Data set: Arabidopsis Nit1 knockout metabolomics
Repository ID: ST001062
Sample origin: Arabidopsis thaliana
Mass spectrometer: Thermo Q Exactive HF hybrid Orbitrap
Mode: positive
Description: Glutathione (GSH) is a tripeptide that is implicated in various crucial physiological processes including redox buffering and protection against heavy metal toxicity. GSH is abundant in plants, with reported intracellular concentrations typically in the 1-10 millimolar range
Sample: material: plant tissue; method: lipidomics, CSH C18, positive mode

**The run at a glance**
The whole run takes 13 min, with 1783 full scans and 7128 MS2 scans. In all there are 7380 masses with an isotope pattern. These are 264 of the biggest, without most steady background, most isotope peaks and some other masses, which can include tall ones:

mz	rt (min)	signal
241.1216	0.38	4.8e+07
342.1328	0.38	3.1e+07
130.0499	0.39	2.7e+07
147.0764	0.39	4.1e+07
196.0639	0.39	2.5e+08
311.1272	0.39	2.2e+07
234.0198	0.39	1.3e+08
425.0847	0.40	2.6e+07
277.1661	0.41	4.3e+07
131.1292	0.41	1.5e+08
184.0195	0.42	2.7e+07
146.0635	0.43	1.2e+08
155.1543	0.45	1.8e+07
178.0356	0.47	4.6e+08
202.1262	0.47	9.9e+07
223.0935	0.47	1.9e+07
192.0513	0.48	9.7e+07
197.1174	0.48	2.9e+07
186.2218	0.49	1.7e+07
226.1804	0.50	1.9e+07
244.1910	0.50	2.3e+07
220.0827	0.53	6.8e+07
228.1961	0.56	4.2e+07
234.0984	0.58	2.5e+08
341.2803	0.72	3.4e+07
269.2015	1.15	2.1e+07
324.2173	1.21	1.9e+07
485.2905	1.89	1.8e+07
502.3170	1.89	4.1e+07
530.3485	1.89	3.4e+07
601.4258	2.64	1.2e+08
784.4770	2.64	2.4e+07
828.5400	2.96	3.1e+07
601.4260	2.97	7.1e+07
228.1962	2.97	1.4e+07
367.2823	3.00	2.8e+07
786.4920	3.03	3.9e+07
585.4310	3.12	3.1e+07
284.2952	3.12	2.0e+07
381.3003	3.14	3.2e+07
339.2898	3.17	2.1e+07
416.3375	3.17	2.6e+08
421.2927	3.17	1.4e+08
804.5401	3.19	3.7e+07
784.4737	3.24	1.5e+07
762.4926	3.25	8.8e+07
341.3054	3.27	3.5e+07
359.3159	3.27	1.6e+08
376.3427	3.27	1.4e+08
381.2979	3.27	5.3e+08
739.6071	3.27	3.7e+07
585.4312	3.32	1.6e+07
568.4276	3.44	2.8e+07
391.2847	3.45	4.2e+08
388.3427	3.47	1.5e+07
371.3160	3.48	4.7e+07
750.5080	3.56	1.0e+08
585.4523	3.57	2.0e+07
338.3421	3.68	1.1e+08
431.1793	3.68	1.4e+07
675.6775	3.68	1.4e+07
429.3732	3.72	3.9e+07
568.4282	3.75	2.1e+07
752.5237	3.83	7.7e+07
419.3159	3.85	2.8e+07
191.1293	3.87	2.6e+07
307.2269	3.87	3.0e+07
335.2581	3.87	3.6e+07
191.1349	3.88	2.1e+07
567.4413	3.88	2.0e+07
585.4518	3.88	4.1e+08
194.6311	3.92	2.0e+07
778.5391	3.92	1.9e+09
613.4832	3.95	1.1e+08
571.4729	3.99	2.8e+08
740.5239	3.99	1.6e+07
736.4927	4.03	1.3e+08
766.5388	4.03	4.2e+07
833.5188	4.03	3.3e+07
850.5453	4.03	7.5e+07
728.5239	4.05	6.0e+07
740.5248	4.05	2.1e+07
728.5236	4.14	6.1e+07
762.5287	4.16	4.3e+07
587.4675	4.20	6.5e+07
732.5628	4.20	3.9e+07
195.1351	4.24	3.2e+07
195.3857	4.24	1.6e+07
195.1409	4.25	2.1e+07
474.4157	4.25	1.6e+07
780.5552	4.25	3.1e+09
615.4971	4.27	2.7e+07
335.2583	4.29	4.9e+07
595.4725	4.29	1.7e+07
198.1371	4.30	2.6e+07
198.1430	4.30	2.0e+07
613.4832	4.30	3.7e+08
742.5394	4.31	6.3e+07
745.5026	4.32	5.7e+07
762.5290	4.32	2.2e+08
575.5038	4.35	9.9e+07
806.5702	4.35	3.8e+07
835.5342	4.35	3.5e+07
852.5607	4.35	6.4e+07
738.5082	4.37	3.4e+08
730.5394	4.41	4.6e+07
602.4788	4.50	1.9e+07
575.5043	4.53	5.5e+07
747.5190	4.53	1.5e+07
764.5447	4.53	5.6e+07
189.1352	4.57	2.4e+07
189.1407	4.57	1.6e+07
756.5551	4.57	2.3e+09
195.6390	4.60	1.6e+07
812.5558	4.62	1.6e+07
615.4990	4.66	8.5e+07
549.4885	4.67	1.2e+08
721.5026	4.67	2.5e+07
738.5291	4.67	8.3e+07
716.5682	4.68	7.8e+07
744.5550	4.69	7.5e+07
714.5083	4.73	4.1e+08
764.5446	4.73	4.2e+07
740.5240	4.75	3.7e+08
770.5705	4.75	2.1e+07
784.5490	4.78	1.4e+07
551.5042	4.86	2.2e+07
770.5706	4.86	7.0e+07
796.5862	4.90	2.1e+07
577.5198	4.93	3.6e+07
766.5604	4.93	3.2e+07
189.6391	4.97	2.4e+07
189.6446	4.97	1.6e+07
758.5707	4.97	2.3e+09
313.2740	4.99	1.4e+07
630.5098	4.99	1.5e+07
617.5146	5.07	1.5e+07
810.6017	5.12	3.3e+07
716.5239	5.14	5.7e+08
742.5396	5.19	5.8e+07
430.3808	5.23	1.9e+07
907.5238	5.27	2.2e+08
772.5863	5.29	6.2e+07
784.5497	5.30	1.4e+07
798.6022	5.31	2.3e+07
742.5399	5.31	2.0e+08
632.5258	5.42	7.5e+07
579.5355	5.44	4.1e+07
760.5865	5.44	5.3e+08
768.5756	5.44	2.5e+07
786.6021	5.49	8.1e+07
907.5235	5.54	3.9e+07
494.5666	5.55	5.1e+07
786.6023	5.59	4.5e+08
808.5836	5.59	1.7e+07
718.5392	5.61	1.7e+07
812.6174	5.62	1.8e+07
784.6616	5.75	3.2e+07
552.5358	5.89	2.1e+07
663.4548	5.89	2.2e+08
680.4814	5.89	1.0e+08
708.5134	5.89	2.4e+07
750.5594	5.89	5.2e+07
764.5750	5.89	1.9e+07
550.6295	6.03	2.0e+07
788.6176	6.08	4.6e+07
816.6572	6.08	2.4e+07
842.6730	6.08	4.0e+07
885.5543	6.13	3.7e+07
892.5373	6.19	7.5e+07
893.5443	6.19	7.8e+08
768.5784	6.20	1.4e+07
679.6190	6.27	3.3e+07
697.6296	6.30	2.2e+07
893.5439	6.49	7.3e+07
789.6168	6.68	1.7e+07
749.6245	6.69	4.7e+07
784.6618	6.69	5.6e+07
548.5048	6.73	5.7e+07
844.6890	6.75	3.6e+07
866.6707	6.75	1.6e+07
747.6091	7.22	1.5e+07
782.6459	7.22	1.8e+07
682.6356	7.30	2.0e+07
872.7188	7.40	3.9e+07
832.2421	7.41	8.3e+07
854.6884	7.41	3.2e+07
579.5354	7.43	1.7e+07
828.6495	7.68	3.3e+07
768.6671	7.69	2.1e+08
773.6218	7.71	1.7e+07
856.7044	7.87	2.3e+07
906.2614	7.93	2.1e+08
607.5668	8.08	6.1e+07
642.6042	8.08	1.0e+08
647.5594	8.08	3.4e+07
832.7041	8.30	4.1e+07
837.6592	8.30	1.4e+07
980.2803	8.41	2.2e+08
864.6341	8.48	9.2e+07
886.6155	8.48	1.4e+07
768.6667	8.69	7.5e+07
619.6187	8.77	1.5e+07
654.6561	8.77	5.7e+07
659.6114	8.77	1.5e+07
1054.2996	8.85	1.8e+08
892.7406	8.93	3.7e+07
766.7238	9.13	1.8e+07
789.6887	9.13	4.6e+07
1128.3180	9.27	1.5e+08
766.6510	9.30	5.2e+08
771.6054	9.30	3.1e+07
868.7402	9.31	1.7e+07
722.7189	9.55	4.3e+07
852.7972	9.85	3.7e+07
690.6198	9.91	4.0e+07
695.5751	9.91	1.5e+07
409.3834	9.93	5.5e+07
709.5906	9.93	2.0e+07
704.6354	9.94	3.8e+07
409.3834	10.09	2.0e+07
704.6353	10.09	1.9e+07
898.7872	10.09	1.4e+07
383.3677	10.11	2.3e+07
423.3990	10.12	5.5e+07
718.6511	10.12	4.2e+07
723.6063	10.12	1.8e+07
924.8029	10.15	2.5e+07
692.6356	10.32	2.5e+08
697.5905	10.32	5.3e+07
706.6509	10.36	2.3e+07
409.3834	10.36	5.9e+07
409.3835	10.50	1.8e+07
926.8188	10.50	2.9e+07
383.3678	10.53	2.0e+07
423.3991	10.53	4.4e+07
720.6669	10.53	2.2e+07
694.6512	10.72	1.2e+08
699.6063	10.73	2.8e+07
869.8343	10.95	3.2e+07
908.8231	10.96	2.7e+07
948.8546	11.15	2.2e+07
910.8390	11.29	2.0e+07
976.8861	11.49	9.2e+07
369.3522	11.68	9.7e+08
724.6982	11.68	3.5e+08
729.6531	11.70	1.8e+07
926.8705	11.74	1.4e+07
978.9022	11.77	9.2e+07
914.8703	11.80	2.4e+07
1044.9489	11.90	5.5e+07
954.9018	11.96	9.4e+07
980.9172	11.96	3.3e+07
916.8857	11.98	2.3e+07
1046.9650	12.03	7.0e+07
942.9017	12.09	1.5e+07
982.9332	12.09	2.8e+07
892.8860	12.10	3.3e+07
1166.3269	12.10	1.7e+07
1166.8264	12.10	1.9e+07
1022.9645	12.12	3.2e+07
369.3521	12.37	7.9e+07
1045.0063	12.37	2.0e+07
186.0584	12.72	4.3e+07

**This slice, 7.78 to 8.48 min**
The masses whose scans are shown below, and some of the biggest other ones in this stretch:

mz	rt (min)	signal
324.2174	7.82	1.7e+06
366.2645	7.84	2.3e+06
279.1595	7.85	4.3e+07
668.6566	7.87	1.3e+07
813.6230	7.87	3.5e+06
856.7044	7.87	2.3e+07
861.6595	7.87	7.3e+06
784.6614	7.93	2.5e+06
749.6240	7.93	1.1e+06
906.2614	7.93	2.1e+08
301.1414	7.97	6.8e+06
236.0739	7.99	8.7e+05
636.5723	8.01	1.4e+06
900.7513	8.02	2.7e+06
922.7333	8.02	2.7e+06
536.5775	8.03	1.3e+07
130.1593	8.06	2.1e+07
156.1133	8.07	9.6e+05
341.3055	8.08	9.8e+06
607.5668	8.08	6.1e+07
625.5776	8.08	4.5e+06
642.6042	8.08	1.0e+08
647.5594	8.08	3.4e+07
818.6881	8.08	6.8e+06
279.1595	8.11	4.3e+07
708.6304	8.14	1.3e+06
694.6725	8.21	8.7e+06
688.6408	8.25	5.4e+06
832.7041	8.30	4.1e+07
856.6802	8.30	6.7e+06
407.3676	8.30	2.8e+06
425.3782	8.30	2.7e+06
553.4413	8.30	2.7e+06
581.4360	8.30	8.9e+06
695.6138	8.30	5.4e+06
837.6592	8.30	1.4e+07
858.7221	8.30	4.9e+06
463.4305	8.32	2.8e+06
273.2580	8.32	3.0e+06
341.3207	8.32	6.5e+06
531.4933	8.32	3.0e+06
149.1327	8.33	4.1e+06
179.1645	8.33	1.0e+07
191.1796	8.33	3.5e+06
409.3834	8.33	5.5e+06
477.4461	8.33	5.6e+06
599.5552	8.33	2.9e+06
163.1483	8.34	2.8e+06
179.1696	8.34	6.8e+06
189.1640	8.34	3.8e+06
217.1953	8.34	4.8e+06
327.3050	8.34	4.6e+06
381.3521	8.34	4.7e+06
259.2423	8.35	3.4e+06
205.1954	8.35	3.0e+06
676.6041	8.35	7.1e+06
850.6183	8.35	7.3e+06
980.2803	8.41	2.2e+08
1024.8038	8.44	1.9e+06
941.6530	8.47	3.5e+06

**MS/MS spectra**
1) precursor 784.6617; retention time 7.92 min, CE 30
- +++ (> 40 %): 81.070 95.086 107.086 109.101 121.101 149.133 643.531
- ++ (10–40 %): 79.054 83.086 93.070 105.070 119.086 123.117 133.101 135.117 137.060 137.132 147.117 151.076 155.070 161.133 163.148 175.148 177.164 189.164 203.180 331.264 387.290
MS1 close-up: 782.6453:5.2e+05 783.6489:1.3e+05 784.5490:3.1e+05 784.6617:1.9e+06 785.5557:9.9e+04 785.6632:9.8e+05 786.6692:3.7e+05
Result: Tentative composition C53H86NO3+. (p = 0.58).
Assigned peaks: 79.054 C6H7+; 81.070 C6H9+; 83.086 C6H11+; 93.070 C7H9+; 95.086 C7H11+; 105.070 C8H9+; 107.086 C8H11+; 109.101 C8H13+; 119.086 C9H11+; 133.101 C10H13+; 137.060 C8H9O2+; 137.132 C10H17+; 147.117 C11H15+; 149.133 C11H17+; 151.076 C9H11O2+; 155.070 C8H11O3+; 161.133 C12H17+; 163.148 C12H19+; 175.148 C13H19+; 177.164 C13H21+; 189.164 C14H21+; 203.180 C15H23+; 331.264 C22H35O2+; 387.290 C25H39O3+

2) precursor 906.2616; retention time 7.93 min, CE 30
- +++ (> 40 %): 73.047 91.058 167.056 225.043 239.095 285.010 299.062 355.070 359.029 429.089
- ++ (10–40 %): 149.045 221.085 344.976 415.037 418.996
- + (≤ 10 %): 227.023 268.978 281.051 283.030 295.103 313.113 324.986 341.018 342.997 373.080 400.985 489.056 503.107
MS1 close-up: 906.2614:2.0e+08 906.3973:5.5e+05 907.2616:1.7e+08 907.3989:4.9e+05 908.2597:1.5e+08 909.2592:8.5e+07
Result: Likely siloxane background ion. (p = 0.95)

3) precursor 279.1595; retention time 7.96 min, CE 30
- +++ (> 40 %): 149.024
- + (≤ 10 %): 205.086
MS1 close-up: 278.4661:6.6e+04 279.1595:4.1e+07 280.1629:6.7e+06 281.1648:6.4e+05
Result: [M+H]+ of C16H22O4; a weak lead is Dibutyl phthalate, CCCCOC(=O)c1ccccc1C(=O)OCCCC or something close to it. (p = 0.63).
Assigned peaks: 149.024 C8H5O3+
Candidates for C16H22O4 [M+H]+, with the chance of each: Dibutyl phthalate, CCCCOC(=O)c1ccccc1C(=O)OCCCC (0.48); Diisobutyl phthalate, CC(C)COC(=O)c1ccccc1C(=O)OCC(C)C (0.07); Octyl hydrogen phthalate, CCCCCCCCOC(=O)c1ccccc1C(=O)O (0.06); none of these (0.39)

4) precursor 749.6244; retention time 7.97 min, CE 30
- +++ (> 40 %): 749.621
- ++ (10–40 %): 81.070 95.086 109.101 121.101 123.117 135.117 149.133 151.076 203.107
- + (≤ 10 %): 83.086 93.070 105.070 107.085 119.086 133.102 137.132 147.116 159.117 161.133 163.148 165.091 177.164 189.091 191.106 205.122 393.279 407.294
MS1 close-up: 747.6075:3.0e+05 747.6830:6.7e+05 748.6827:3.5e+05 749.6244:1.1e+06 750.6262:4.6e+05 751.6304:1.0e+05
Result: Tentative composition C53H81O2+. (p = 0.66).
Assigned peaks: 81.070 C6H9+; 83.086 C6H11+; 93.070 C7H9+; 95.086 C7H11+; 105.070 C8H9+; 107.085 C8H11+; 109.101 C8H13+; 119.086 C9H11+; 133.102 C10H13+; 137.132 C10H17+; 147.116 C11H15+; 149.133 C11H17+; 151.076 C9H11O2+; 159.117 C12H15+; 161.133 C12H17+; 163.148 C12H19+; 165.091 C10H13O2+; 177.164 C13H21+; 189.091 C12H13O2+; 191.106 C12H15O2+; 203.107 C13H15O2+; 205.122 C13H17O2+; 393.279 C27H37O2+; 407.294 C28H39O2+; 749.621 C53H81O2+ (precursor)
Candidates for C53H80O2 [M+H]+, with the chance of each: Plastoquinone, CC(C)=CCCC(C)=CCCC(C)=CCCC(C)=CCCC(C)=CCCC(C)=CCCC(C)=CCCC(C)=CCCC(C)=CCC1=CC(=O)C(C)=C(C)C1=O (0.41); none of these (0.59)

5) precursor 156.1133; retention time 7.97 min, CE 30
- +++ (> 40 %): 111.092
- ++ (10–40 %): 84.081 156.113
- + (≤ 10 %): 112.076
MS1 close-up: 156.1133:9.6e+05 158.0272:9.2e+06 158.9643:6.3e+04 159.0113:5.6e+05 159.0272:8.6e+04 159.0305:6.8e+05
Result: C7H14N3O+; most likely C7H13N3O as [M+H]+. No structure assigned. (p = 0.71).
Assigned peaks: 84.081 C5H10N+ (loss of C2H4N2O); 111.092 C6H11N2+ (loss of CH3NO); 112.076 C6H10NO+ (loss of CH4N2); 156.113 C7H14N3O+ (precursor)

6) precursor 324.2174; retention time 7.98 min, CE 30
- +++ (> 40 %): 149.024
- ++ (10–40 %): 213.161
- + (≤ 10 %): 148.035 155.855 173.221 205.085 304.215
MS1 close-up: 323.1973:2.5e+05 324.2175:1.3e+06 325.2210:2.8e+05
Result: Likely Dipentyl phthalate, CCCCCOC(=O)c1ccccc1C(=O)OCCCCC or a close isomer (C18H26O4, [M+NH4]+). This scan alone may not settle the call. (p = 0.79).
Assigned peaks: 149.024 C8H5O3+

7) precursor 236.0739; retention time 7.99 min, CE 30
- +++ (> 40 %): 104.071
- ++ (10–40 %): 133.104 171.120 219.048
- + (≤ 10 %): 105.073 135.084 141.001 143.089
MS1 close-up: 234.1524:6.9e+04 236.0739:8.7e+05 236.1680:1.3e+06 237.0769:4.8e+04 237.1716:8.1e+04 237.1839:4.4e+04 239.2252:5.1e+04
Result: Tentative composition C12H14NO2S+. This ion alone may not settle the call. (p = 0.68) The spectrum may be mixed.
Assigned peaks: 141.001 C6H5O2S+ (loss of C6H9N); 219.048 C12H11O2S+ (loss of NH3)

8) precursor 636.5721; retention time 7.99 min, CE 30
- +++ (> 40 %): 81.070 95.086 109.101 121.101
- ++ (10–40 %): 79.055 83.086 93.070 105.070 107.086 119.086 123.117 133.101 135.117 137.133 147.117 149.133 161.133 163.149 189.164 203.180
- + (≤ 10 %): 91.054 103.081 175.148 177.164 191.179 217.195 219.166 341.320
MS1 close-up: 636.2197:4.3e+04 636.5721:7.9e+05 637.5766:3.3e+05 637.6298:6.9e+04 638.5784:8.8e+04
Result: C43H74NO2+; most likely C43H70O2 as [M+NH4]+. No structure assigned. (p = 0.76).
Assigned peaks: 79.055 C6H7+; 81.070 C6H9+; 83.086 C6H11+; 91.054 C7H7+; 93.070 C7H9+; 95.086 C7H11+; 105.070 C8H9+; 107.086 C8H11+; 109.101 C8H13+; 119.086 C9H11+; 133.101 C10H13+; 137.133 C10H17+; 147.117 C11H15+; 149.133 C11H17+; 161.133 C12H17+; 163.149 C12H19+; 175.148 C13H19+; 177.164 C13H21+; 189.164 C14H21+; 203.180 C15H23+; 217.195 C16H25+; 341.320 C25H41+

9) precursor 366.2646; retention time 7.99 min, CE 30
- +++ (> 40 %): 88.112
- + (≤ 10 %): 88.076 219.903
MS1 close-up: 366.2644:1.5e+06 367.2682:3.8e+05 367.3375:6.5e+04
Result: Tentative composition C21H36NO4+. (p = 0.88).
Assigned peaks: 88.112 C5H14N+

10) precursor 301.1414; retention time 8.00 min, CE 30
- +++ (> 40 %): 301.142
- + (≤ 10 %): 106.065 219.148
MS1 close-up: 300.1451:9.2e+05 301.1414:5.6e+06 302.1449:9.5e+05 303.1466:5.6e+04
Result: Tentative composition C16H22NaO4+. This scan alone may not settle the call.

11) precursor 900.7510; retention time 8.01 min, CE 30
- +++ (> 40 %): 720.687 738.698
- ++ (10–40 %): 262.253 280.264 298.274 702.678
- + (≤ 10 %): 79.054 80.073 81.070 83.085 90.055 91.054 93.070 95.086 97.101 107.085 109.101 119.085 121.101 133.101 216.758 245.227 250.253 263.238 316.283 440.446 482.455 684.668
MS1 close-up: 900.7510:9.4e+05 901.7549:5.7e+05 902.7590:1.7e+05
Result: Tentatively the lipid HexCer 46:1;O4 (C52H101NO10, [M+H]+). (p = 0.69).
Assigned peaks: 81.070 C6H9+; 95.086 C7H11+; 109.101 C8H13+; 245.227 C18H29+; 262.253 C18H32N+; 263.238 C18H31O+; 280.264 C18H34NO+; 298.274 C18H36NO2+; 440.446 C28H58NO2+; 702.678 C46H88NO3+; 720.687 C46H90NO4+; 738.698 C46H92NO5+

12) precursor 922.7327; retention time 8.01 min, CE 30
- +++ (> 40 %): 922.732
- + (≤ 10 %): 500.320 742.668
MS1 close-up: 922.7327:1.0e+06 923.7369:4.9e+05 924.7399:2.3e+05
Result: Comes out with scan 11, and the two masses fit one molecule, C52H101NO10, as [M+H]+ there and [M+Na]+ here. Tentatively the lipid HexCer 46:1;O4 (C52H101NO10, [M+Na]+). (p = 0.84).
Assigned peaks: 500.320 C24H47NNaO8+; 742.668 C46H89NNaO4+; 922.732 C52H101NNaO10+ (precursor)

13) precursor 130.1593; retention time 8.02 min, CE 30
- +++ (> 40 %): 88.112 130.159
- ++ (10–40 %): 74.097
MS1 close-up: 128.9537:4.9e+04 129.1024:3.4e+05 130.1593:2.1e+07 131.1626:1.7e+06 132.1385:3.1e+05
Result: The ion is C8H20N+. (p = 1.00). Class: Organonitrogen compounds.
Assigned peaks: 74.097 C4H12N+ (loss of C4H8); 88.112 C5H14N+ (loss of C3H6); 130.159 C8H20N+ (precursor)

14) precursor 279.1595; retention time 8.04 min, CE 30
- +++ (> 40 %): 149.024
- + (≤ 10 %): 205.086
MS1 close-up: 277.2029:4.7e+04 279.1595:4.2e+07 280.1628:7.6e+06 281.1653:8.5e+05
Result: [M+H]+ of C16H22O4; a weak lead is Dibutyl phthalate, CCCCOC(=O)c1ccccc1C(=O)OCCCC or something close to it. (p = 0.61).
Assigned peaks: 149.024 C8H5O3+
Candidates for C16H22O4 [M+H]+, with the chance of each: Dibutyl phthalate, CCCCOC(=O)c1ccccc1C(=O)OCCCC (0.47); Diisobutyl phthalate, CC(C)COC(=O)c1ccccc1C(=O)OCC(C)C (0.06); Octyl hydrogen phthalate, CCCCCCCCOC(=O)c1ccccc1C(=O)O (0.05); none of these (0.42)

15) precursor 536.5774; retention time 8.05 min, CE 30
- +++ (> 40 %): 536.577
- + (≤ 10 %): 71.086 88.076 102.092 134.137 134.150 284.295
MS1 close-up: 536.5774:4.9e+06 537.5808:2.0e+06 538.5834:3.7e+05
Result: Tentative composition C36H74NO+. (p = 0.83).
Assigned peaks: 71.086 C5H11+; 88.076 C4H10NO+; 102.092 C5H12NO+; 284.295 C18H38NO+; 536.577 C36H74NO+ (precursor)

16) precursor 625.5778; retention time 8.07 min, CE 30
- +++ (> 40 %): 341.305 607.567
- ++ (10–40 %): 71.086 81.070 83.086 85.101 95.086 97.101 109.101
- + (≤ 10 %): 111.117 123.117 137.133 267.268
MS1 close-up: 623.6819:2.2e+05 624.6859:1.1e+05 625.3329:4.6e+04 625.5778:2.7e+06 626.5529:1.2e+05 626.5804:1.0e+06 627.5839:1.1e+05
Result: Level 3: C39H76O5 | [M+H]+ | DG 18:0_18:0 or isomer.
Assigned peaks: 71.086 C5H11+; 81.070 C6H9+; 83.086 C6H11+; 85.101 C6H13+; 95.086 C7H11+; 97.101 C7H13+; 109.101 C8H13+; 111.117 C8H15+; 137.133 C10H17+; 267.268 C18H35O+; 607.567 C39H75O4+ (loss of H2O)

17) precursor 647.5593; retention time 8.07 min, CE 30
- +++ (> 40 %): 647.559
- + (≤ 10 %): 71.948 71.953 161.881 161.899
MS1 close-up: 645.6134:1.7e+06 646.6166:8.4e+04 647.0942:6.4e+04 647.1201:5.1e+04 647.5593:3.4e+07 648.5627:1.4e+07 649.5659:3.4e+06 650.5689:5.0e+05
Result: Elutes with scan 16, and together they fit one molecule, C39H76O5, as [M+H]+ there and [M+Na]+ here. That would make the ion C39H76NaO5+.

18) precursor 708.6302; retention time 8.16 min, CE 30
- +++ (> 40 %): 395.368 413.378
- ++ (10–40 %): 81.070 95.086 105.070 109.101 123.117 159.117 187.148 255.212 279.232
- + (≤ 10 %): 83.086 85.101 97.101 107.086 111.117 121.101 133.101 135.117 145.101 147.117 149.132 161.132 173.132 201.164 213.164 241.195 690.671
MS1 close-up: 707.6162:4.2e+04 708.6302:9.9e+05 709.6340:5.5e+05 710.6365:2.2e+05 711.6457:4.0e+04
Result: C47H82NO3+; most likely C47H78O3 as [M+NH4]+. No structure assigned. (p = 0.95). Class: Steroids and steroid derivatives.
Assigned peaks: 81.070 C6H9+; 83.086 C6H11+; 85.101 C6H13+; 95.086 C7H11+; 97.101 C7H13+; 105.070 C8H9+; 107.086 C8H11+; 109.101 C8H13+; 111.117 C8H15+; 133.101 C10H13+; 145.101 C11H13+; 147.117 C11H15+; 149.132 C11H17+; 159.117 C12H15+; 161.132 C12H17+; 173.132 C13H17+; 187.148 C14H19+; 201.164 C15H21+; 213.164 C16H21+; 241.195 C18H25+; 279.232 C18H31O2+; 395.368 C29H47+; 413.378 C29H49O+

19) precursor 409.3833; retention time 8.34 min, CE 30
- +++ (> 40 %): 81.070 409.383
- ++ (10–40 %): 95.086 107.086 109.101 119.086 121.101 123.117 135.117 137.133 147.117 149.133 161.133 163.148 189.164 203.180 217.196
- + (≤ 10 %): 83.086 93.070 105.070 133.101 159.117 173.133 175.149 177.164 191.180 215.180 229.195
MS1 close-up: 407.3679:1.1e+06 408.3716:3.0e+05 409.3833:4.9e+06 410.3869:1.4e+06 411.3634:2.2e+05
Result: The ion is C30H49+. This scan alone may not settle the call. (p = 0.98).
Assigned peaks: 81.070 C6H9+; 83.086 C6H11+; 93.070 C7H9+; 95.086 C7H11+; 105.070 C8H9+; 107.086 C8H11+; 109.101 C8H13+; 119.086 C9H11+; 133.101 C10H13+; 137.133 C10H17+; 147.117 C11H15+; 149.133 C11H17+; 159.117 C12H15+; 161.133 C12H17+; 163.148 C12H19+; 173.133 C13H17+; 175.149 C13H19+; 177.164 C13H21+; 189.164 C14H21+; 191.180 C14H23+; 203.180 C15H23+; 215.180 C16H23+; 217.196 C16H25+; 229.195 C17H25+; 409.383 C30H49+ (precursor)

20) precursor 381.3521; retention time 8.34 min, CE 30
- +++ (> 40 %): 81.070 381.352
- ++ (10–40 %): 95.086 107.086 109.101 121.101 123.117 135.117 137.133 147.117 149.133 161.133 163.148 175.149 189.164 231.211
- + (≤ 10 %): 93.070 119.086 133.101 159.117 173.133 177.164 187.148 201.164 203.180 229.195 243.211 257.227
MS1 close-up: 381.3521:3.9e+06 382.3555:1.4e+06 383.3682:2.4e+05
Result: The ion is C28H45+. (p = 0.98). Class: Steroids and steroid derivatives.
Assigned peaks: 81.070 C6H9+; 93.070 C7H9+; 95.086 C7H11+; 107.086 C8H11+; 109.101 C8H13+; 119.086 C9H11+; 133.101 C10H13+; 137.133 C10H17+; 147.117 C11H15+; 149.133 C11H17+; 159.117 C12H15+; 161.133 C12H17+; 163.148 C12H19+; 173.133 C13H17+; 175.149 C13H19+; 177.164 C13H21+; 187.148 C14H19+; 189.164 C14H21+; 201.164 C15H21+; 203.180 C15H23+; 229.195 C17H25+; 231.211 C17H27+; 243.211 C18H27+; 257.227 C19H29+; 381.352 C28H45+ (precursor)

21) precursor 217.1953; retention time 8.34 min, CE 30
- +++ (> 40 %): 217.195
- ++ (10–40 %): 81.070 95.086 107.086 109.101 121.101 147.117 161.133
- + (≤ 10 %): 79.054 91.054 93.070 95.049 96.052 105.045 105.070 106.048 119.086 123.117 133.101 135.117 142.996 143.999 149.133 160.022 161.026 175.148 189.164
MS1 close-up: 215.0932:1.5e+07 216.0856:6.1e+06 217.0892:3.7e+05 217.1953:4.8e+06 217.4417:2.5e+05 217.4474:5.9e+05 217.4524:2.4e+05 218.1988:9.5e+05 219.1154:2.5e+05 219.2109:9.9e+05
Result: The ion is C16H25+. (p = 1.00).
Assigned peaks: 79.054 C6H7+; 81.070 C6H9+; 91.054 C7H7+; 93.070 C7H9+; 95.086 C7H11+; 105.070 C8H9+; 107.086 C8H11+; 109.101 C8H13+; 119.086 C9H11+ (loss of C7H14); 133.101 C10H13+ (loss of C6H12); 147.117 C11H15+ (loss of C5H10); 149.133 C11H17+ (loss of C5H8); 161.133 C12H17+ (loss of C4H8); 175.148 C13H19+ (loss of C3H6); 189.164 C14H21+ (loss of C2H4); 217.195 C16H25+ (precursor)

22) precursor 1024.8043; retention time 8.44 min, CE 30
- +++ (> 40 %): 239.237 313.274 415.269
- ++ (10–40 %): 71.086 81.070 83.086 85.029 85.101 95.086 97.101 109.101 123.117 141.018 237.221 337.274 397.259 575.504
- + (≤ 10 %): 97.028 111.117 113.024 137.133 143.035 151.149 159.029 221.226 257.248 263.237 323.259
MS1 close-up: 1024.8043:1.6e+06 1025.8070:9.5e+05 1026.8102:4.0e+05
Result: The ion is C59H110NO12+. (p = 0.91).
Assigned peaks: 71.086 C5H11+; 81.070 C6H9+; 83.086 C6H11+; 85.029 C4H5O2+; 85.101 C6H13+; 95.086 C7H11+; 97.028 C5H5O2+; 97.101 C7H13+; 109.101 C8H13+; 111.117 C8H15+; 137.133 C10H17+; 141.018 C6H5O4+; 143.035 C6H7O4+; 159.029 C6H7O5+; 221.226 C16H29+; 237.221 C16H29O+; 239.237 C16H31O+; 257.248 C16H33O2+; 263.237 C18H31O+; 313.274 C19H37O3+; 337.274 C21H37O3+; 397.259 C22H37O6+; 415.269 C22H39O7+; 575.504 C37H67O4+

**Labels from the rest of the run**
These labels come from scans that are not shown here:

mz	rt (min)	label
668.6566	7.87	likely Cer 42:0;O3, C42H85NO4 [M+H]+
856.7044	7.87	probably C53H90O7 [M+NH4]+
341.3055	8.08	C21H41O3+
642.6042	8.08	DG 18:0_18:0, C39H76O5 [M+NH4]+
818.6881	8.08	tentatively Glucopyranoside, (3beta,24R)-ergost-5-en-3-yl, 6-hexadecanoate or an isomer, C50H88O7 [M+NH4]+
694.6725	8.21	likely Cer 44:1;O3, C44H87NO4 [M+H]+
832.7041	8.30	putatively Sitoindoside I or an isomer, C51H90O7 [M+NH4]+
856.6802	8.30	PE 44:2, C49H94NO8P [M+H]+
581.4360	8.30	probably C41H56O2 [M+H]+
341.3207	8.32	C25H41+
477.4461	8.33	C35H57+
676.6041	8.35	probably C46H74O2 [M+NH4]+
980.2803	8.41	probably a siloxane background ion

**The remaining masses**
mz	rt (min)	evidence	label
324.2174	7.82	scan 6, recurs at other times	likely Dipentyl phthalate or an isomer, C18H26O4 [M+NH4]+, usually a lab contaminant (perhaps background, or a peak's tail)
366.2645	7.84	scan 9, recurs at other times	tentatively C21H36NO4+ (perhaps background, or a peak's tail)
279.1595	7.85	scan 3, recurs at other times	tentatively Dibutyl phthalate or an isomer, C16H22O4 [M+H]+, usually a lab contaminant (perhaps background, or a peak's tail)
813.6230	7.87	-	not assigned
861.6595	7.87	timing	probably [M+Na]+ of the molecule that gives 856.7044 (C53H90O7)
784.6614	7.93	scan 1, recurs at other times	tentatively C53H86NO3+ (perhaps background, or a peak's tail)
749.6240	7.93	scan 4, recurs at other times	tentatively C53H81O2+ (perhaps background, or a peak's tail)
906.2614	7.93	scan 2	probably a siloxane background ion
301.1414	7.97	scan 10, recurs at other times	tentatively C16H22NaO4+ (perhaps background, or a peak's tail)
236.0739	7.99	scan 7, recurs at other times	tentatively C12H14NO2S+ (the spectrum may be mixed) (perhaps background, or a peak's tail)
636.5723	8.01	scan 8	probably C43H70O2 [M+NH4]+
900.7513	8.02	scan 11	tentatively HexCer 46:1;O4, C52H101NO10 [M+H]+
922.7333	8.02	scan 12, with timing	probably [M+Na]+ of the molecule that gives 900.7513 (tentatively HexCer 46:1;O4)
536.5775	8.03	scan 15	tentatively C36H74NO+
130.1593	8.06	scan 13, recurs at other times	C8H20N+ (perhaps background, or a peak's tail)
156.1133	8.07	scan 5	probably C7H13N3O [M+H]+
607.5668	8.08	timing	probably [M+H-H2O]+ of the molecule that gives 642.6042 (DG 18:0_18:0)
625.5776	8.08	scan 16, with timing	probably [M+H]+ of the molecule that gives 642.6042 (DG 18:0_18:0)
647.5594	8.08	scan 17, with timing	probably [M+Na]+ of the molecule that gives 642.6042 (DG 18:0_18:0)
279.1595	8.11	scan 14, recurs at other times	tentatively Dibutyl phthalate or an isomer, C16H22O4 [M+H]+, usually a lab contaminant (perhaps background, or a peak's tail)
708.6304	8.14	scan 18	probably C47H78O3 [M+NH4]+
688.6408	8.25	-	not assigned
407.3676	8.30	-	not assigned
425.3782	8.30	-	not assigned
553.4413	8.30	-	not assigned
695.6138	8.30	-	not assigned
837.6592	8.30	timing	probably [M+Na]+ of the molecule that gives 832.7041 (putatively Sitoindoside I or an isomer)
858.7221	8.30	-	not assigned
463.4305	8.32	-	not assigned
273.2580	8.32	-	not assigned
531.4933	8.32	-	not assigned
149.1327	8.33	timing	probably an in-source fragment of the molecule that gives 381.3521 (C28H45+)
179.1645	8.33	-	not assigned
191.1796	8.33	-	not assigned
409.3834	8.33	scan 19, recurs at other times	probably C30H49+ (perhaps background, or a peak's tail)
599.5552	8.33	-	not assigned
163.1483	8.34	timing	probably an in-source fragment of the molecule that gives 381.3521 (C28H45+)
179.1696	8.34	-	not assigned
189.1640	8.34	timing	probably an in-source fragment of the molecule that gives 381.3521 (C28H45+)
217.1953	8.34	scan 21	C16H25+
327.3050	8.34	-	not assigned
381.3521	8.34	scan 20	C28H45+
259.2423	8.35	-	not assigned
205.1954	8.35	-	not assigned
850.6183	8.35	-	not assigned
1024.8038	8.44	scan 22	C59H110NO12+
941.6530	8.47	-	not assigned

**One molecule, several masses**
- At 7.87 min, 2 masses probably come from one molecule, C53H90O7: 856.7044 [M+NH4]+ and 861.6595 [M+Na]+.
- At 8.02 min, 2 masses probably come from one molecule, tentatively HexCer 46:1;O4 (C52H101NO10): 900.7513 [M+H]+ and 922.7333 [M+Na]+.
- At 8.08 min, 4 masses probably come from one molecule, DG 18:0_18:0 (C39H76O5): 642.6042 [M+NH4]+, 625.5776 [M+H]+, 647.5594 [M+Na]+ and 607.5668 [M+H-H2O]+.
- At 8.30 min, 2 masses probably come from one molecule, putatively Sitoindoside I or an isomer (C51H90O7): 832.7041 [M+NH4]+ and 837.6592 [M+Na]+.